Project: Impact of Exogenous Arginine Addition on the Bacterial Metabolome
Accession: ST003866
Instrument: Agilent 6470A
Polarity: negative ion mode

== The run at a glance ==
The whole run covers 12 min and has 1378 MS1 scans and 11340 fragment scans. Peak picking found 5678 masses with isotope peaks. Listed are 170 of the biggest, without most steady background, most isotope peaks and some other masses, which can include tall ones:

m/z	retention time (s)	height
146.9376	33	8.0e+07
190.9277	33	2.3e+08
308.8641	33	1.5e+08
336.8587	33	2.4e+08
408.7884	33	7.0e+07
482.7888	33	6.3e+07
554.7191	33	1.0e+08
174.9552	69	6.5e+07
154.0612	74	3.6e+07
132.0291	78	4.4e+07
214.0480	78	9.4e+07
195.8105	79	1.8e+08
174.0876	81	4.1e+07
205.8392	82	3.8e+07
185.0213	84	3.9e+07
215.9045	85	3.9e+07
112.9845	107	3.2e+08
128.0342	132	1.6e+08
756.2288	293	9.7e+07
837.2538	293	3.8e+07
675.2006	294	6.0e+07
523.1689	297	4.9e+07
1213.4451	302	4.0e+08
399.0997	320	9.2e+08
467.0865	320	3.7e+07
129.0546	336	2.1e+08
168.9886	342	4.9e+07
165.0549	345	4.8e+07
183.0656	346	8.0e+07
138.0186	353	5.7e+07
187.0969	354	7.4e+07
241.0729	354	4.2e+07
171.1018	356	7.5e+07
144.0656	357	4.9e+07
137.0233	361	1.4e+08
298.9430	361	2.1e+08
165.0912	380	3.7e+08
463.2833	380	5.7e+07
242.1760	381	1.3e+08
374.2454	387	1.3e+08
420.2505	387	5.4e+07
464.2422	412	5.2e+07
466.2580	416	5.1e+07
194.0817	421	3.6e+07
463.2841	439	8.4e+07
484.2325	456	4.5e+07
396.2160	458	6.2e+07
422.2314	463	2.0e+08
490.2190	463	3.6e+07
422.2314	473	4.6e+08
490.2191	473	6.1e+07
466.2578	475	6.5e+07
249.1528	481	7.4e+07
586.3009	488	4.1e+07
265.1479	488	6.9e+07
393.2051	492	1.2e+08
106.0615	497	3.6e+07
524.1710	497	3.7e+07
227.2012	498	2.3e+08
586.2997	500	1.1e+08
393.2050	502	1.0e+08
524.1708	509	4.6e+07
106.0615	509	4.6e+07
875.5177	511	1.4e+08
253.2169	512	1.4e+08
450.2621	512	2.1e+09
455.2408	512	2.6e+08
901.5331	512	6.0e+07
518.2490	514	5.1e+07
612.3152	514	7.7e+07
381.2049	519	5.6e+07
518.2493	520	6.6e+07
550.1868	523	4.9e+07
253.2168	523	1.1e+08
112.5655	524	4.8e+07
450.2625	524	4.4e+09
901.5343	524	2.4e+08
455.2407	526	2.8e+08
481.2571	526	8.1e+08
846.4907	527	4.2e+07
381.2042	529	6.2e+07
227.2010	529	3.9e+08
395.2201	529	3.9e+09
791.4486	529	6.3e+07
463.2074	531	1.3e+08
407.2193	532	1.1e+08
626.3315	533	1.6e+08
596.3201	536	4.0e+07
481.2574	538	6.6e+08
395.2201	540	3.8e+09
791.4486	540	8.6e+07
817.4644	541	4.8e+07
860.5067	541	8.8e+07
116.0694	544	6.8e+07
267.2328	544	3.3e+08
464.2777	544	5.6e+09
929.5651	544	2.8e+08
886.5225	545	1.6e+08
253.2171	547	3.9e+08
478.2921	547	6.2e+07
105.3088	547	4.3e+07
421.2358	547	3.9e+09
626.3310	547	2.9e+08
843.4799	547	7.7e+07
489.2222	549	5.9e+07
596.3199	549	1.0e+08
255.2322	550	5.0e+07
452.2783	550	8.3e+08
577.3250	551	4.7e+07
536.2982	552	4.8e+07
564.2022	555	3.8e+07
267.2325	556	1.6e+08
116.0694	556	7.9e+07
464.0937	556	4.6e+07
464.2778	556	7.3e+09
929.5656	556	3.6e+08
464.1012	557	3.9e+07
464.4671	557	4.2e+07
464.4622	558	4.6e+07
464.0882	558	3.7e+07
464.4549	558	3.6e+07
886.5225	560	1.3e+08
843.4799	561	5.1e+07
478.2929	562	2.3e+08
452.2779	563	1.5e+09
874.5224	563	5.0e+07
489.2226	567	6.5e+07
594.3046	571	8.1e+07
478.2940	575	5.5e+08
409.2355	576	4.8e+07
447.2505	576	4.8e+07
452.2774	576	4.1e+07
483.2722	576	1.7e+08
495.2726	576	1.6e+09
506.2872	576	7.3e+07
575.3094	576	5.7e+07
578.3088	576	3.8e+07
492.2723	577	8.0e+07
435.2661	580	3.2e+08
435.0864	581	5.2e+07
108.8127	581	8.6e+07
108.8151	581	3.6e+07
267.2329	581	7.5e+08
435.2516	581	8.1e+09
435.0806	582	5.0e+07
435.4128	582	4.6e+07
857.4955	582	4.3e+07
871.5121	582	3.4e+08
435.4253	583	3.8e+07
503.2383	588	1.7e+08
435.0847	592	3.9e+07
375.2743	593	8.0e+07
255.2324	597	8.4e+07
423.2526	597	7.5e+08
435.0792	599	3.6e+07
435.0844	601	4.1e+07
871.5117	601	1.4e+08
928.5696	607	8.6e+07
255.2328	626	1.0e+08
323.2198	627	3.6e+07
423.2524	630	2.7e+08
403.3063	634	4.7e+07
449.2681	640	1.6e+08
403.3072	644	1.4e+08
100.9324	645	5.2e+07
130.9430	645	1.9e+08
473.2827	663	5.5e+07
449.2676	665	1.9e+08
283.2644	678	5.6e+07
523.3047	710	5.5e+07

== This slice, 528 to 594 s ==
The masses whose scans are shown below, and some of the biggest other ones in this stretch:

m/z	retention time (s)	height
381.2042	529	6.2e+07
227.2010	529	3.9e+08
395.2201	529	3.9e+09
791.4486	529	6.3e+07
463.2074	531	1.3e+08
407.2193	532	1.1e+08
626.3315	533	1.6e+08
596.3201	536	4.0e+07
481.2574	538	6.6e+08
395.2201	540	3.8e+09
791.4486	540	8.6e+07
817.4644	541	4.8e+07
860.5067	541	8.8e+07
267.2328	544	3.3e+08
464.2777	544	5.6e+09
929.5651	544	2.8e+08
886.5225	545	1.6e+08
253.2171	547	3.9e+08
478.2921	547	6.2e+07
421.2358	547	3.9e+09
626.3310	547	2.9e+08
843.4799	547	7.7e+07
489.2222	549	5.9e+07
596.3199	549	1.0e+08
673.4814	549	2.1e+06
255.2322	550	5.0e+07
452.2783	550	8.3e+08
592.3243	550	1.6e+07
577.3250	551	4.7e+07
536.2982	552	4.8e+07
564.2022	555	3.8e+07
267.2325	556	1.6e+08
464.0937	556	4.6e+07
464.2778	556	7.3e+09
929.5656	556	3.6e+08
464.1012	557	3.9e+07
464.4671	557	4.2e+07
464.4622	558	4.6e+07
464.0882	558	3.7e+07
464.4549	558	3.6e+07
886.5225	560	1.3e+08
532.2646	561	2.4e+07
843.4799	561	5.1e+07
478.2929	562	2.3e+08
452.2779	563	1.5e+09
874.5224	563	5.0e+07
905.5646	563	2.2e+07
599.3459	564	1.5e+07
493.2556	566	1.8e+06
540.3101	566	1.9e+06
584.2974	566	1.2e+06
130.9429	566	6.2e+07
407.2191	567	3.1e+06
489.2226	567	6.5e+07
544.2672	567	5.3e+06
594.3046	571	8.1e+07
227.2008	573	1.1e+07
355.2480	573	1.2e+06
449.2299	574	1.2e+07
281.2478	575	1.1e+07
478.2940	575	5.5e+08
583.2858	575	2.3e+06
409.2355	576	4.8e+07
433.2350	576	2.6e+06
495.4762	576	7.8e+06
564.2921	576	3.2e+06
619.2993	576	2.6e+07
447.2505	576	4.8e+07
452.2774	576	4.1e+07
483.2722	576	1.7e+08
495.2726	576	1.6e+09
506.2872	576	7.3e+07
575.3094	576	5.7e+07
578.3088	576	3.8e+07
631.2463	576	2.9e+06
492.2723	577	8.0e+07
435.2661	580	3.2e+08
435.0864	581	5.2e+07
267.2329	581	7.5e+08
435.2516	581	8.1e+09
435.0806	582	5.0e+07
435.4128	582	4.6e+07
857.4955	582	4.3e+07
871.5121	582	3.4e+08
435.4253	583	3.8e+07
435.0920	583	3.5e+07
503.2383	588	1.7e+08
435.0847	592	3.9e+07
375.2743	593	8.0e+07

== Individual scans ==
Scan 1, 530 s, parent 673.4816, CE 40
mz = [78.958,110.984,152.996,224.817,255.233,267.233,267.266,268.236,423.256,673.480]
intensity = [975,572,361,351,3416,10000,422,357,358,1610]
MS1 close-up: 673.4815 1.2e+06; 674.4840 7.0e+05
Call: C37H70O8P-; most likely C37H71O8P as [M-H]-. No structure assigned. Confidence 0.98. Class: Glycerophospholipids.
Ranked candidates for C37H71O8P [M-H]-:
- CCCCCCCC=CCCCCCCCC(=O)OC(COC(=O)CCCCCCCCCCCCCCC)COP(=O)(O)OC 16%
- something else 84%
Assigned peaks:
- 78.958 O3P-
- 110.984 CH4O4P-
- 255.233 C16H31O2-
- 267.233 C17H31O2-
- 673.480 C37H70O8P- (precursor)

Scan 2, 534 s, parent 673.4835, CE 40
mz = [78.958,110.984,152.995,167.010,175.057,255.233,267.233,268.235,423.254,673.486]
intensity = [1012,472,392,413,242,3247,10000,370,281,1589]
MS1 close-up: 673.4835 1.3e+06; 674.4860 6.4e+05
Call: C37H70O8P-; most likely C37H71O8P as [M-H]-. No structure assigned. Confidence 0.99. Class: Glycerophospholipids.
Ranked candidates for C37H71O8P [M-H]-:
- CCCCCCCC=CCCCCCCCC(=O)OC(COC(=O)CCCCCCCCCCCCCCC)COP(=O)(O)OC 16%
- something else 84%
Assigned peaks:
- 78.958 O3P-
- 110.984 CH4O4P-
- 167.010 C4H8O5P-
- 255.233 C16H31O2-
- 267.233 C17H31O2-

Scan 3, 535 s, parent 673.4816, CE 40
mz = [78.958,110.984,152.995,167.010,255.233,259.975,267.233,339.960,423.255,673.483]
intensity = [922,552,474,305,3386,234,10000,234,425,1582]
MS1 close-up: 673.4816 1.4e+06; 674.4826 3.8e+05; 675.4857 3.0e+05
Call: C37H70O8P-; most likely C37H71O8P as [M-H]-. No structure assigned. Confidence 0.99. Class: Glycerophospholipids.
Ranked candidates for C37H71O8P [M-H]-:
- CCCCCCCC=CCCCCCCCC(=O)OC(COC(=O)CCCCCCCCCCCCCCC)COP(=O)(O)OC 16%
- something else 84%
Assigned peaks:
- 78.958 O3P-
- 110.984 CH4O4P-
- 152.995 C3H6O5P-
- 255.233 C16H31O2-
- 267.233 C17H31O2-
- 673.483 C37H70O8P- (precursor)

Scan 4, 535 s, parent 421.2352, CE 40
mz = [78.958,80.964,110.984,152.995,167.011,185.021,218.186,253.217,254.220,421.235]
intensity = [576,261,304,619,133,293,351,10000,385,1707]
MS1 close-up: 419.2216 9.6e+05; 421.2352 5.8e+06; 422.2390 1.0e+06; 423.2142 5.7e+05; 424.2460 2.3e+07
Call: C20H38O7P-; most likely C20H39O7P as [M-H]-. No structure assigned. Confidence 0.97. Class: Glycerophospholipids.
Ranked candidates for C20H39O7P [M-H]-:
- CCCCCCC=CCCCCCCCC(=O)OCC(O)COP(=O)(O)OC (in silico) 17%
- CCCCCCC=CCCCCCCCC(=O)OC(CO)COP(=O)(O)OC (in silico) 4%
- something else 79%
Assigned peaks:
- 78.958 O3P-
- 152.995 C3H6O5P-
- 253.217 C16H29O2- (C4H9O5P lost)
- 421.235 C20H38O7P- (precursor)

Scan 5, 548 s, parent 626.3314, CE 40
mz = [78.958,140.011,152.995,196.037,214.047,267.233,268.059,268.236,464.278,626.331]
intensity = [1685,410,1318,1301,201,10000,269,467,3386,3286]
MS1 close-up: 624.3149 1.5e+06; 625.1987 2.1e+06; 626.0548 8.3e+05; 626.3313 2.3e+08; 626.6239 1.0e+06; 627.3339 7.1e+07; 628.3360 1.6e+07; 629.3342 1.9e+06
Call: C28H53NO12P-; most likely C28H54NO12P as [M-H]-. No structure assigned. Confidence 0.95. Class: Glycerophospholipids.
Assigned peaks:
- 78.958 O3P-
- 140.011 C2H7NO4P-
- 152.995 C3H6O5P-
- 196.037 C5H11NO5P-
- 267.233 C17H31O2-
- 464.278 C22H43NO7P- (C6H10O5 lost)
- 626.331 C28H53NO12P- (precursor)

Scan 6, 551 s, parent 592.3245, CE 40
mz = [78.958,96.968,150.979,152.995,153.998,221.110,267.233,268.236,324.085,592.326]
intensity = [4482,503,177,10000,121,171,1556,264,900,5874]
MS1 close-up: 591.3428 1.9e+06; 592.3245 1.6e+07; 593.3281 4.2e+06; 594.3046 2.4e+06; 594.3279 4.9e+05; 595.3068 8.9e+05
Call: C28H51NO10P-; most likely C28H52NO10P as [M-H]-. No structure assigned. Confidence 1.00. Class: Glycerophospholipids.
Ranked candidates for C28H52NO10P [M-H]-:
- CCCCCCCC=CCCCCCCCC(=O)OCC(O)COP(=O)(O)OCC(NC(=O)CCCC)C(=O)O 45%
- CCCCCCCC=CCCCCCCCC(=O)NC(COP(=O)(O)OCC(O)COC(=O)CCCC)C(=O)O 4%
- something else 51%
Assigned peaks:
- 78.958 O3P-
- 96.968 H2O4P-
- 152.995 C3H6O5P-
- 267.233 C17H31O2-
- 592.326 C28H51NO10P- (precursor)

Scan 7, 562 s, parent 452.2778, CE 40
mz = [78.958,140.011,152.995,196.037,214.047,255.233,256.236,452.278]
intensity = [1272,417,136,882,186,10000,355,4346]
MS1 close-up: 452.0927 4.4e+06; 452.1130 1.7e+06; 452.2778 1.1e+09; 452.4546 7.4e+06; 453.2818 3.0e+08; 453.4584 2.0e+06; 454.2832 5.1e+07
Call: Lipid: LPE 16:0 (C21H44NO7P, [M-H]-).
Assigned peaks:
- 78.958 O3P-
- 140.011 C2H7NO4P-
- 196.037 C5H11NO5P-
- 255.233 C16H31O2- (C5H12NO5P lost)
- 452.278 C21H43NO7P- (precursor)

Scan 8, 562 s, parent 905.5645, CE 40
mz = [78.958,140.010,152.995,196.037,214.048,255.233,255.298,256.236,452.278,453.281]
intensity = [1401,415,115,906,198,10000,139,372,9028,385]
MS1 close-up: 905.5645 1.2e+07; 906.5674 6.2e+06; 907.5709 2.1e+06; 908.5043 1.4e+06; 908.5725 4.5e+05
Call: Appears at about the same time as scan 7, and the two masses fit one molecule, C21H44NO7P, as [M-H]- there and [2M-H]- here. So this ion is probably C42H87N2O14P2-.
Assigned peaks:
- 78.958 O3P-
- 140.010 C2H7NO4P-
- 196.037 C5H11NO5P-
- 255.233 C16H31O2-

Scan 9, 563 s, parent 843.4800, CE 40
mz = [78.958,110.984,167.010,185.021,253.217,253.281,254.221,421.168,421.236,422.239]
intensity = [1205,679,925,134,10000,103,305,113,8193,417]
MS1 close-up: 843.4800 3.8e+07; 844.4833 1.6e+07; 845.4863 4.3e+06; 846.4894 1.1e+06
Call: Composition C40H77O14P2-; not identified further. This ion alone may not settle the call. Confidence 0.95.
Assigned peaks:
- 78.958 O3P-
- 110.984 CH4O4P-
- 167.010 C4H8O5P-
- 253.217 C16H29O2-

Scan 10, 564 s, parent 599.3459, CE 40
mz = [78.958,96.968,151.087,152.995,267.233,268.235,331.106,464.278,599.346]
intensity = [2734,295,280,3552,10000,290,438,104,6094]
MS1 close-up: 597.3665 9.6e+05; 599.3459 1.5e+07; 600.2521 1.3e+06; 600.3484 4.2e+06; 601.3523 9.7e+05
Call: Candidate ion formulas, none certain: C30H52N2O8P- 0.12.

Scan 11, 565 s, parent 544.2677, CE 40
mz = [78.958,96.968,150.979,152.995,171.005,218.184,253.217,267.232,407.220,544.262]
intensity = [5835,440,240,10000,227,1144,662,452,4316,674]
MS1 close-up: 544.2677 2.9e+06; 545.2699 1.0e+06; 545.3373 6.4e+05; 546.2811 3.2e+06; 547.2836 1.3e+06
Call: Lipid LPS 20:4 (C26H44NO9P, [M-H]-); chains and positions are not fixed. Confidence 0.91.
Assigned peaks:
- 78.958 O3P-
- 96.968 H2O4P-
- 152.995 C3H6O5P-
- 253.217 C16H29O2-
- 267.232 C17H31O2-
- 544.262 C26H43NO9P- (precursor)

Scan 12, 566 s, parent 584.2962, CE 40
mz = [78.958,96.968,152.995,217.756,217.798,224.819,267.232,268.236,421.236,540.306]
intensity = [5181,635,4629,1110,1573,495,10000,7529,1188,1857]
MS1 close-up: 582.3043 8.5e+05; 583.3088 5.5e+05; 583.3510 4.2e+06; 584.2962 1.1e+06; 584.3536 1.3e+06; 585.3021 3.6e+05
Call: A weak lead: LPS 23:5, C29H48NO9P, [M-H]-. Confidence 0.61. The spectrum may be mixed.
Assigned peaks:
- 78.958 O3P-
- 96.968 H2O4P-
- 152.995 C3H6O5P-
- 267.232 C17H31O2-
- 540.306 C28H47NO7P- (CO2 lost)

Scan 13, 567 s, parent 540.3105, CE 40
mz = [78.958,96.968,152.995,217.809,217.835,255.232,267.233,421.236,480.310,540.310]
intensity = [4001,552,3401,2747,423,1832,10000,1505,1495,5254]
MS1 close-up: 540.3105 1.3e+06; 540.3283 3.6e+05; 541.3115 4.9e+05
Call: Candidate ion formulas, none certain: C28H47NO7P- 0.53. If right, neutral C28H48NO7P, [M-H]-. Under C28H47NO7P-: assigned product ions: 421.236 C27H33O4-, 267.233 C17H31O2-, 255.232 C16H31O2-, 152.995 C3H6O5P-, 96.968 H2O4P-, 78.958 O3P-.

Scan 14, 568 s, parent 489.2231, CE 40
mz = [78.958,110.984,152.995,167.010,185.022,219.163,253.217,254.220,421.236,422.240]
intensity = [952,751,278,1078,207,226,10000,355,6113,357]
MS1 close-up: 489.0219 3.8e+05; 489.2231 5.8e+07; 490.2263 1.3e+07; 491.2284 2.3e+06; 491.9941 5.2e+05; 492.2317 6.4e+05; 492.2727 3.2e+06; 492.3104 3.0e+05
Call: C21H39NaO9P-; most likely C20H39O7P as [M-H+HCOONa]-. No structure assigned. Confidence 0.90. Class: Glycerophospholipids. This ion alone may not settle the call.
Assigned peaks:
- 78.958 O3P-
- 253.217 C16H29O2-
- 421.236 C20H38O7P- (CHNaO2 lost)

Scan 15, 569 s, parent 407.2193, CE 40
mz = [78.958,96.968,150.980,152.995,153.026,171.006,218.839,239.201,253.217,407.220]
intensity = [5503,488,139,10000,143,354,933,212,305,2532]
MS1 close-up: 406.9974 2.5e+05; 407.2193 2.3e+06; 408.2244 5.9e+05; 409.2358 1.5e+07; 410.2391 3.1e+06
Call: Composition C19H36O7P-; not identified further. Confidence 1.00. Class: Glycerophospholipids. Possibly formed in the source.
Assigned peaks:
- 78.958 O3P-
- 96.968 H2O4P-
- 152.995 C3H6O5P-
- 407.220 C19H36O7P- (precursor)

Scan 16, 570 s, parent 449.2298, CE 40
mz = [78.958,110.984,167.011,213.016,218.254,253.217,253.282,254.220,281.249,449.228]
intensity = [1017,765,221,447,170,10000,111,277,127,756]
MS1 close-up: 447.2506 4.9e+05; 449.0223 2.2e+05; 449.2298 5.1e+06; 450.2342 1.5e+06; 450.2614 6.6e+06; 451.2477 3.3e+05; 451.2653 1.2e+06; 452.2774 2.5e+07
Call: Lipid PA 18:1 (C21H39O8P, [M-H]-); chains and positions are not fixed. Confidence 0.96.
Assigned peaks:
- 78.958 O3P-
- 110.984 CH4O4P-
- 213.016 C5H10O7P-
- 253.217 C16H29O2- (C5H9O6P lost)
- 449.228 C21H38O8P- (precursor)

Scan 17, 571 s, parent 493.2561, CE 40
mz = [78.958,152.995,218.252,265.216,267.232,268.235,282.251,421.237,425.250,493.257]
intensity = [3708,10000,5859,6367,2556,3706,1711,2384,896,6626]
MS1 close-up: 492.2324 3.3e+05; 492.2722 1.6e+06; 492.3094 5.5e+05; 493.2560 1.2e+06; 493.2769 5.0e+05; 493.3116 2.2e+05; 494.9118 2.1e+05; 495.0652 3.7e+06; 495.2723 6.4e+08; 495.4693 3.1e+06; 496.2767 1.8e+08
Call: Composition C23H42O9P-; not identified further. Confidence 0.99. Class: Glycerophospholipids.
Assigned peaks:
- 78.958 O3P-
- 152.995 C3H6O5P-
- 265.216 C17H29O2-
- 267.232 C17H31O2-
- 493.257 C23H42O9P- (precursor)

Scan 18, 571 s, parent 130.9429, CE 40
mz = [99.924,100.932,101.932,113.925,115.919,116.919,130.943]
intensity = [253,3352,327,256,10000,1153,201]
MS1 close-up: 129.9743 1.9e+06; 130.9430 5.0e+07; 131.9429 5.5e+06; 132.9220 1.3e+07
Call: Reads as inorganic or metal-containing ion. Confidence 0.80.

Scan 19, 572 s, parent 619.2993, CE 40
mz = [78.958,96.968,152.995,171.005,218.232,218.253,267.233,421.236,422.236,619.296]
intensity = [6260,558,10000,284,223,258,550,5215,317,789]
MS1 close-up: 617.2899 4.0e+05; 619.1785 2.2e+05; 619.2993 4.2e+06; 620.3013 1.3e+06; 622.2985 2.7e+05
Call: Candidate ion formulas, none certain: C33H48O9P- 0.19.

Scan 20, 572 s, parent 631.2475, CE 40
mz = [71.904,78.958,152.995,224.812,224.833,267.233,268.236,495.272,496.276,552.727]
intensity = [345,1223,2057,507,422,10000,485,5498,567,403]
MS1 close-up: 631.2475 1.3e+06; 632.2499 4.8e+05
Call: Candidate ion formulas, none certain: C24H44N2O15P- 0.10.

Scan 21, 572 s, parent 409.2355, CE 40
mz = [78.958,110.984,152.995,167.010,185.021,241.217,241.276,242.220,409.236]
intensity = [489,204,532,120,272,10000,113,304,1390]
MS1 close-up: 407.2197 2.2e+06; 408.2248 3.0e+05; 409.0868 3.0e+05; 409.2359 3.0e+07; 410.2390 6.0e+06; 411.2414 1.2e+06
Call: Best ion formula, uncertain: C19H38O7P-. Confidence 0.81. Class: Glycerophospholipids.
Assigned peaks:
- 78.958 O3P-
- 152.995 C3H6O5P-
- 241.217 C15H29O2- (C4H9O5P lost)
- 409.236 C19H38O7P- (precursor)

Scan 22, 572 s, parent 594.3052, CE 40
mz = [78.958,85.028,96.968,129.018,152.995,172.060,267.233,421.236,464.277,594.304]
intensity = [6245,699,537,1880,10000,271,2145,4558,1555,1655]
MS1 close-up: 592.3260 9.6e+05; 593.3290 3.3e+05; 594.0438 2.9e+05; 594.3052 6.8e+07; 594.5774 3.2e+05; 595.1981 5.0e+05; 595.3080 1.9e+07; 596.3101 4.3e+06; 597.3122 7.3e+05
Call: C27H49NO11P-; most likely C27H50NO11P as [M-H]-. No structure assigned. Confidence 0.96.
Assigned peaks:
- 78.958 O3P-
- 85.028 C4H5O2-
- 96.968 H2O4P-
- 129.018 C5H5O4-
- 152.995 C3H6O5P-
- 267.233 C17H31O2-
- 421.236 C20H38O7P- (C7H11NO4 lost)
- 464.277 C22H43NO7P- (C5H6O4 lost)
- 594.304 C27H49NO11P- (precursor)

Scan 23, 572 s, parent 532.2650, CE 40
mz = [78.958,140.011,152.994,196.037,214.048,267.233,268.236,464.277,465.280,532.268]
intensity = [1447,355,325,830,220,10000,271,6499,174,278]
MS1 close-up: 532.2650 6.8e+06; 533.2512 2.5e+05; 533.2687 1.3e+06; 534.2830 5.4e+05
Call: Best ion formula, uncertain: C25H43NO9P-. This ion alone may not settle the call. Confidence 0.74.
Assigned peaks:
- 78.958 O3P-
- 196.037 C5H11NO5P-
- 267.233 C17H31O2-
- 532.268 C25H43NO9P- (precursor)

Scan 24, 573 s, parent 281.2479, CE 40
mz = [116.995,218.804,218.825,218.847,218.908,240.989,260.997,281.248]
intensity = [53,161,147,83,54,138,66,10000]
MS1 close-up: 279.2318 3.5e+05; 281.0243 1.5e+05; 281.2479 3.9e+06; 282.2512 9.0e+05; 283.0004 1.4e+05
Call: Composition C18H33O2-; not identified further. Possibly formed in the source.

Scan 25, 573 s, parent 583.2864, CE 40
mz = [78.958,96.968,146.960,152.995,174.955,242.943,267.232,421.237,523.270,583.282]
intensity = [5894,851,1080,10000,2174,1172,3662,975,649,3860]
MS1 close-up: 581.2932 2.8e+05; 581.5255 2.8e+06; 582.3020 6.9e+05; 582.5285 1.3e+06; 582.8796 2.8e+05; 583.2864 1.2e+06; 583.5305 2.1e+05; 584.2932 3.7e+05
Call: Best ion formula, uncertain: C26H48O12P-.
Assigned peaks:
- 78.958 O3P-
- 152.995 C3H6O5P-
- 267.232 C17H31O2-
- 583.282 C26H48O12P- (precursor)

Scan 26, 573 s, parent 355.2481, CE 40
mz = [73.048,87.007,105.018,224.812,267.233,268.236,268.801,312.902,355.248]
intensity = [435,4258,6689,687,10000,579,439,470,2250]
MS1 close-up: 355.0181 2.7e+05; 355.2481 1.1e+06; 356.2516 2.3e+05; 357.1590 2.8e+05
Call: Composition C20H35O5-; not identified further. Confidence 1.00.
Assigned peaks:
- 87.007 C3H3O3-
- 105.018 C3H5O4-
- 267.233 C17H31O2- (C3H4O3 lost)
- 355.248 C20H35O5- (precursor)

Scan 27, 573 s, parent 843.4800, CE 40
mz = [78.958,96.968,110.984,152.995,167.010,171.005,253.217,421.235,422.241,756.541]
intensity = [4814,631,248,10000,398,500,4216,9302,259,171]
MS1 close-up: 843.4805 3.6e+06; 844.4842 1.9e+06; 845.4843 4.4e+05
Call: Best ion formula, uncertain: C40H77O14P2-. This ion alone may not settle the call. Confidence 0.67.
Assigned peaks:
- 78.958 O3P-
- 96.968 H2O4P-
- 152.995 C3H6O5P-
- 171.005 C3H8O6P-
- 253.217 C16H29O2-

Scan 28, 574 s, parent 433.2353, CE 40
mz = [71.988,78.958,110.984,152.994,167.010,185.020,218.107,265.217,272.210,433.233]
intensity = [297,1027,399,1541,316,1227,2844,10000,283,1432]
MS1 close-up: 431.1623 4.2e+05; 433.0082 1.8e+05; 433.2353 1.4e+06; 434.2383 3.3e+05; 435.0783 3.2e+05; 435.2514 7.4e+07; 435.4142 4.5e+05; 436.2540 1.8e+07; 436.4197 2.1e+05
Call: C21H38O7P-; most likely C21H39O7P as [M-H]-. No structure assigned. Confidence 0.92.
Ranked candidates for C21H39O7P [M-H]-:
- CCCCC=CCC=CCCCCCCCC(=O)OCC(O)COP(=O)(O)OC (in silico) 10%
- something else 90%
Assigned peaks:
- 78.958 O3P-
- 152.994 C3H6O5P-
- 185.020 C4H10O6P-
- 265.217 C17H29O2- (C4H9O5P lost)
- 433.233 C21H38O7P- (precursor)

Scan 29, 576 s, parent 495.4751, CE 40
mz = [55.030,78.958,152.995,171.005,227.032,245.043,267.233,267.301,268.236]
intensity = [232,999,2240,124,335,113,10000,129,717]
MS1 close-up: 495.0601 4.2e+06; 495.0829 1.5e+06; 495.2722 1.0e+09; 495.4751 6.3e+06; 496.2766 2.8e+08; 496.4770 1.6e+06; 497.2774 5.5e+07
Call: Candidate ion formulas, none certain: C32H63O3- 0.51. If right, neutral C32H64O3, [M-H]-. The spectrum may be mixed.

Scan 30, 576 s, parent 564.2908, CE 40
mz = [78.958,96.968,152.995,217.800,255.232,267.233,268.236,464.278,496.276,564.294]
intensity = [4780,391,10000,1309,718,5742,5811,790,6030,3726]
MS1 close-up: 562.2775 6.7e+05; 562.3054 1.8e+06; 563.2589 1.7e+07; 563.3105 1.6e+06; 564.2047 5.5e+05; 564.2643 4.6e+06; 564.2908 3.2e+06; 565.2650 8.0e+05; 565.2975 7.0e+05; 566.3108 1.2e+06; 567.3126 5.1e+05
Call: C26H47NO10P-; most likely C26H48NO10P as [M-H]-. No structure assigned. Confidence 0.95. Class: Glycerophospholipids.
Assigned peaks:
- 78.958 O3P-
- 152.995 C3H6O5P-
- 255.232 C16H31O2-
- 267.233 C17H31O2-
- 464.278 C22H43NO7P- (C4H4O3 lost)
- 564.294 C26H47NO10P- (precursor)

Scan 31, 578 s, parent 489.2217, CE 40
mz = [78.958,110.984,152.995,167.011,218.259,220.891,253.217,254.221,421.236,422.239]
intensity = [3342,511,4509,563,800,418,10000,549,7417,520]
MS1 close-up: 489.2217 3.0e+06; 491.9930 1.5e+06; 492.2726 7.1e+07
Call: C21H39NaO9P-; most likely C20H39O7P as [M-H+HCOONa]-. No structure assigned. Confidence 0.86. Class: Glycerophospholipids. This ion alone may not settle the call.
Assigned peaks:
- 78.958 O3P-
- 253.217 C16H29O2-
- 421.236 C20H38O7P- (CHNaO2 lost)

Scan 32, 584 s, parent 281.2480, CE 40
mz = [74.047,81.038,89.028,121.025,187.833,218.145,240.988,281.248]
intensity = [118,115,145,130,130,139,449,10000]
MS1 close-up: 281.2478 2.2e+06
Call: Best ion formula, uncertain: C18H33O2-. Possibly formed in the source.

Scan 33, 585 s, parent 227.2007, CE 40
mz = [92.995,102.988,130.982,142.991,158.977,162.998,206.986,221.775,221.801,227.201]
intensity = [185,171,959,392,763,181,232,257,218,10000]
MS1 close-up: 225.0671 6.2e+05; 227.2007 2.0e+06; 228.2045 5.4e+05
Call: Best ion formula, uncertain: C14H27O2-. Possibly formed in the source.

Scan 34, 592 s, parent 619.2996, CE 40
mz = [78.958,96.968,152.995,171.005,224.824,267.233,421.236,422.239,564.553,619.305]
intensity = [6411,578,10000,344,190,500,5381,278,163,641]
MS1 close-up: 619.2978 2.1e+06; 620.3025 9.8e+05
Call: Candidate ion formulas, none certain: C33H48O9P- 0.19.

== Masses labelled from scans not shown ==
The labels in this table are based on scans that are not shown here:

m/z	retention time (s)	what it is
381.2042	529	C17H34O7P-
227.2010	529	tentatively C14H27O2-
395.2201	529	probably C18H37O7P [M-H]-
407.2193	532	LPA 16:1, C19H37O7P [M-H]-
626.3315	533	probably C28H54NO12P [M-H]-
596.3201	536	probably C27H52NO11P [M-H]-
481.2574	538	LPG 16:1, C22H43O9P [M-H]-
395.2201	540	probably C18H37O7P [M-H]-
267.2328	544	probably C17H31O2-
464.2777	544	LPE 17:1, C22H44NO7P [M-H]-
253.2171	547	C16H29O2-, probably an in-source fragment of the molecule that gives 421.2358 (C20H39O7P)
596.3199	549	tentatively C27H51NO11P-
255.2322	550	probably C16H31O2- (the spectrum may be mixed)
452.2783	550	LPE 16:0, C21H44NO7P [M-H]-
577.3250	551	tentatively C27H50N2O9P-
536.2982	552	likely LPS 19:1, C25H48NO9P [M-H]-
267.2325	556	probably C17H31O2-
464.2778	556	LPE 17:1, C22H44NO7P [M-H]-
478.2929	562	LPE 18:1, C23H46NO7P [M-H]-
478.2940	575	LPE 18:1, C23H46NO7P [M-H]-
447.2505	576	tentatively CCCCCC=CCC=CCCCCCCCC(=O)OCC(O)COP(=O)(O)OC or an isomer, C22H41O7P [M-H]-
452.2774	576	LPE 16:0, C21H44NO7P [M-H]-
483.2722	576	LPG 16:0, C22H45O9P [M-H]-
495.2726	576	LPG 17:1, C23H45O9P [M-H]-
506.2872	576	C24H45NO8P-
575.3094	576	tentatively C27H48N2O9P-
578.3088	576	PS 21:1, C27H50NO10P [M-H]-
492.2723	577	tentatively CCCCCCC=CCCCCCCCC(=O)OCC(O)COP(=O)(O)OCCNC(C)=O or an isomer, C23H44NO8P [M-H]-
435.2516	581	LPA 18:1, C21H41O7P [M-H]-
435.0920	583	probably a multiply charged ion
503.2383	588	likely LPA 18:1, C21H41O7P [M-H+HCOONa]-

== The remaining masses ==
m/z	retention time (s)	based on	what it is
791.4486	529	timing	probably [2M-H]- of the molecule that gives 395.2201 (C18H37O7P)
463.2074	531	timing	probably [M-H+HCOONa]- of the molecule that gives 395.2201 (C18H37O7P)
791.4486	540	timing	probably [2M-H]- of the molecule that gives 395.2201 (C18H37O7P)
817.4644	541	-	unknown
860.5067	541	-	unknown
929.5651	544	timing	probably [2M-H]- of the molecule that gives 464.2777 (LPE 17:1)
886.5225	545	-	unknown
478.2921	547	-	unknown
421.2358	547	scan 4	probably C20H39O7P [M-H]-
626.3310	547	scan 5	probably C28H54NO12P [M-H]-
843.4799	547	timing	probably [2M-H]- of the molecule that gives 421.2358 (C20H39O7P)
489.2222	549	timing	probably [M-H+HCOONa]- of the molecule that gives 421.2358 (C20H39O7P)
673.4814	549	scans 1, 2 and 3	probably C37H71O8P [M-H]-
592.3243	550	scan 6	probably C28H52NO10P [M-H]-
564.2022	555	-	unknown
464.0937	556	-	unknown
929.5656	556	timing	probably [2M-H]- of the molecule that gives 464.2778 (LPE 17:1)
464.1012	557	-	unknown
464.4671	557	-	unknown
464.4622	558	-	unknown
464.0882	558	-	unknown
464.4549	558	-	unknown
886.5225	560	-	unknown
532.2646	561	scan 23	tentatively C25H43NO9P-
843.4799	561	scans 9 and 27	probably C40H77O14P2-
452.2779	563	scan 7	LPE 16:0, C21H44NO7P [M-H]-
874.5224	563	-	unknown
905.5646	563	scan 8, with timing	probably [2M-H]- of the molecule that gives 452.2779 (LPE 16:0)
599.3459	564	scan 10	unknown
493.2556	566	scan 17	C23H42O9P-
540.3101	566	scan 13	unknown
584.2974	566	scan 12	tentatively LPS 23:5, C29H48NO9P [M-H]- (the spectrum may be mixed)
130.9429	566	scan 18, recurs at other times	probably an inorganic or metal-containing ion (perhaps background, or a peak's tail)
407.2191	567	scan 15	C19H36O7P-
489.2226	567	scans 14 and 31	probably C20H39O7P [M-H+HCOONa]-
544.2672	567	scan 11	LPS 20:4, C26H44NO9P [M-H]-
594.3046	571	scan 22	probably C27H50NO11P [M-H]-
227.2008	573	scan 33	tentatively C14H27O2-
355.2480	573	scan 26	C20H35O5-
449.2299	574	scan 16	PA 18:1, C21H39O8P [M-H]-
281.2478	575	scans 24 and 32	probably C18H33O2-
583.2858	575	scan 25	tentatively C26H48O12P-
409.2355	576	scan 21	tentatively C19H38O7P-
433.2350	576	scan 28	probably C21H39O7P [M-H]-
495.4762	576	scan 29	unknown
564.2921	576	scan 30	probably C26H48NO10P [M-H]-
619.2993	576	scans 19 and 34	unknown
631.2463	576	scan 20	unknown
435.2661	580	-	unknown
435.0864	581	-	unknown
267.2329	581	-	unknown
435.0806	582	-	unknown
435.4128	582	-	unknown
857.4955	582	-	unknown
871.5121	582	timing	probably [2M-H]- of the molecule that gives 435.2516 (LPA 18:1)
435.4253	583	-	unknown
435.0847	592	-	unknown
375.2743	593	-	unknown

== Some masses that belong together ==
- At 529 s, 3 masses probably come from one molecule, C18H37O7P: 395.2201 [M-H]-, 463.2074 [M-H+HCOONa]- and 791.4486 [2M-H]-.
- At 540 s, 2 masses probably come from one molecule, C18H37O7P: 395.2201 [M-H]- and 791.4486 [2M-H]-.
- At 544 s, 2 masses probably come from one molecule, LPE 17:1 (C22H44NO7P): 464.2777 [M-H]- and 929.5651 [2M-H]-.
- At 547 s, 4 masses probably come from one molecule, C20H39O7P: 421.2358 [M-H]-, 489.2222 [M-H+HCOONa]-, 843.4799 [2M-H]- and 253.2171 fragment.
- At 556 s, 2 masses probably come from one molecule, LPE 17:1 (C22H44NO7P): 464.2778 [M-H]- and 929.5656 [2M-H]-.
- At 563 s, 2 masses probably come from one molecule, LPE 16:0 (C21H44NO7P): 452.2779 [M-H]- and 905.5646 [2M-H]-.
- At 581 s, 2 masses probably come from one molecule, LPA 18:1 (C21H41O7P): 435.2516 [M-H]- and 871.5121 [2M-H]-.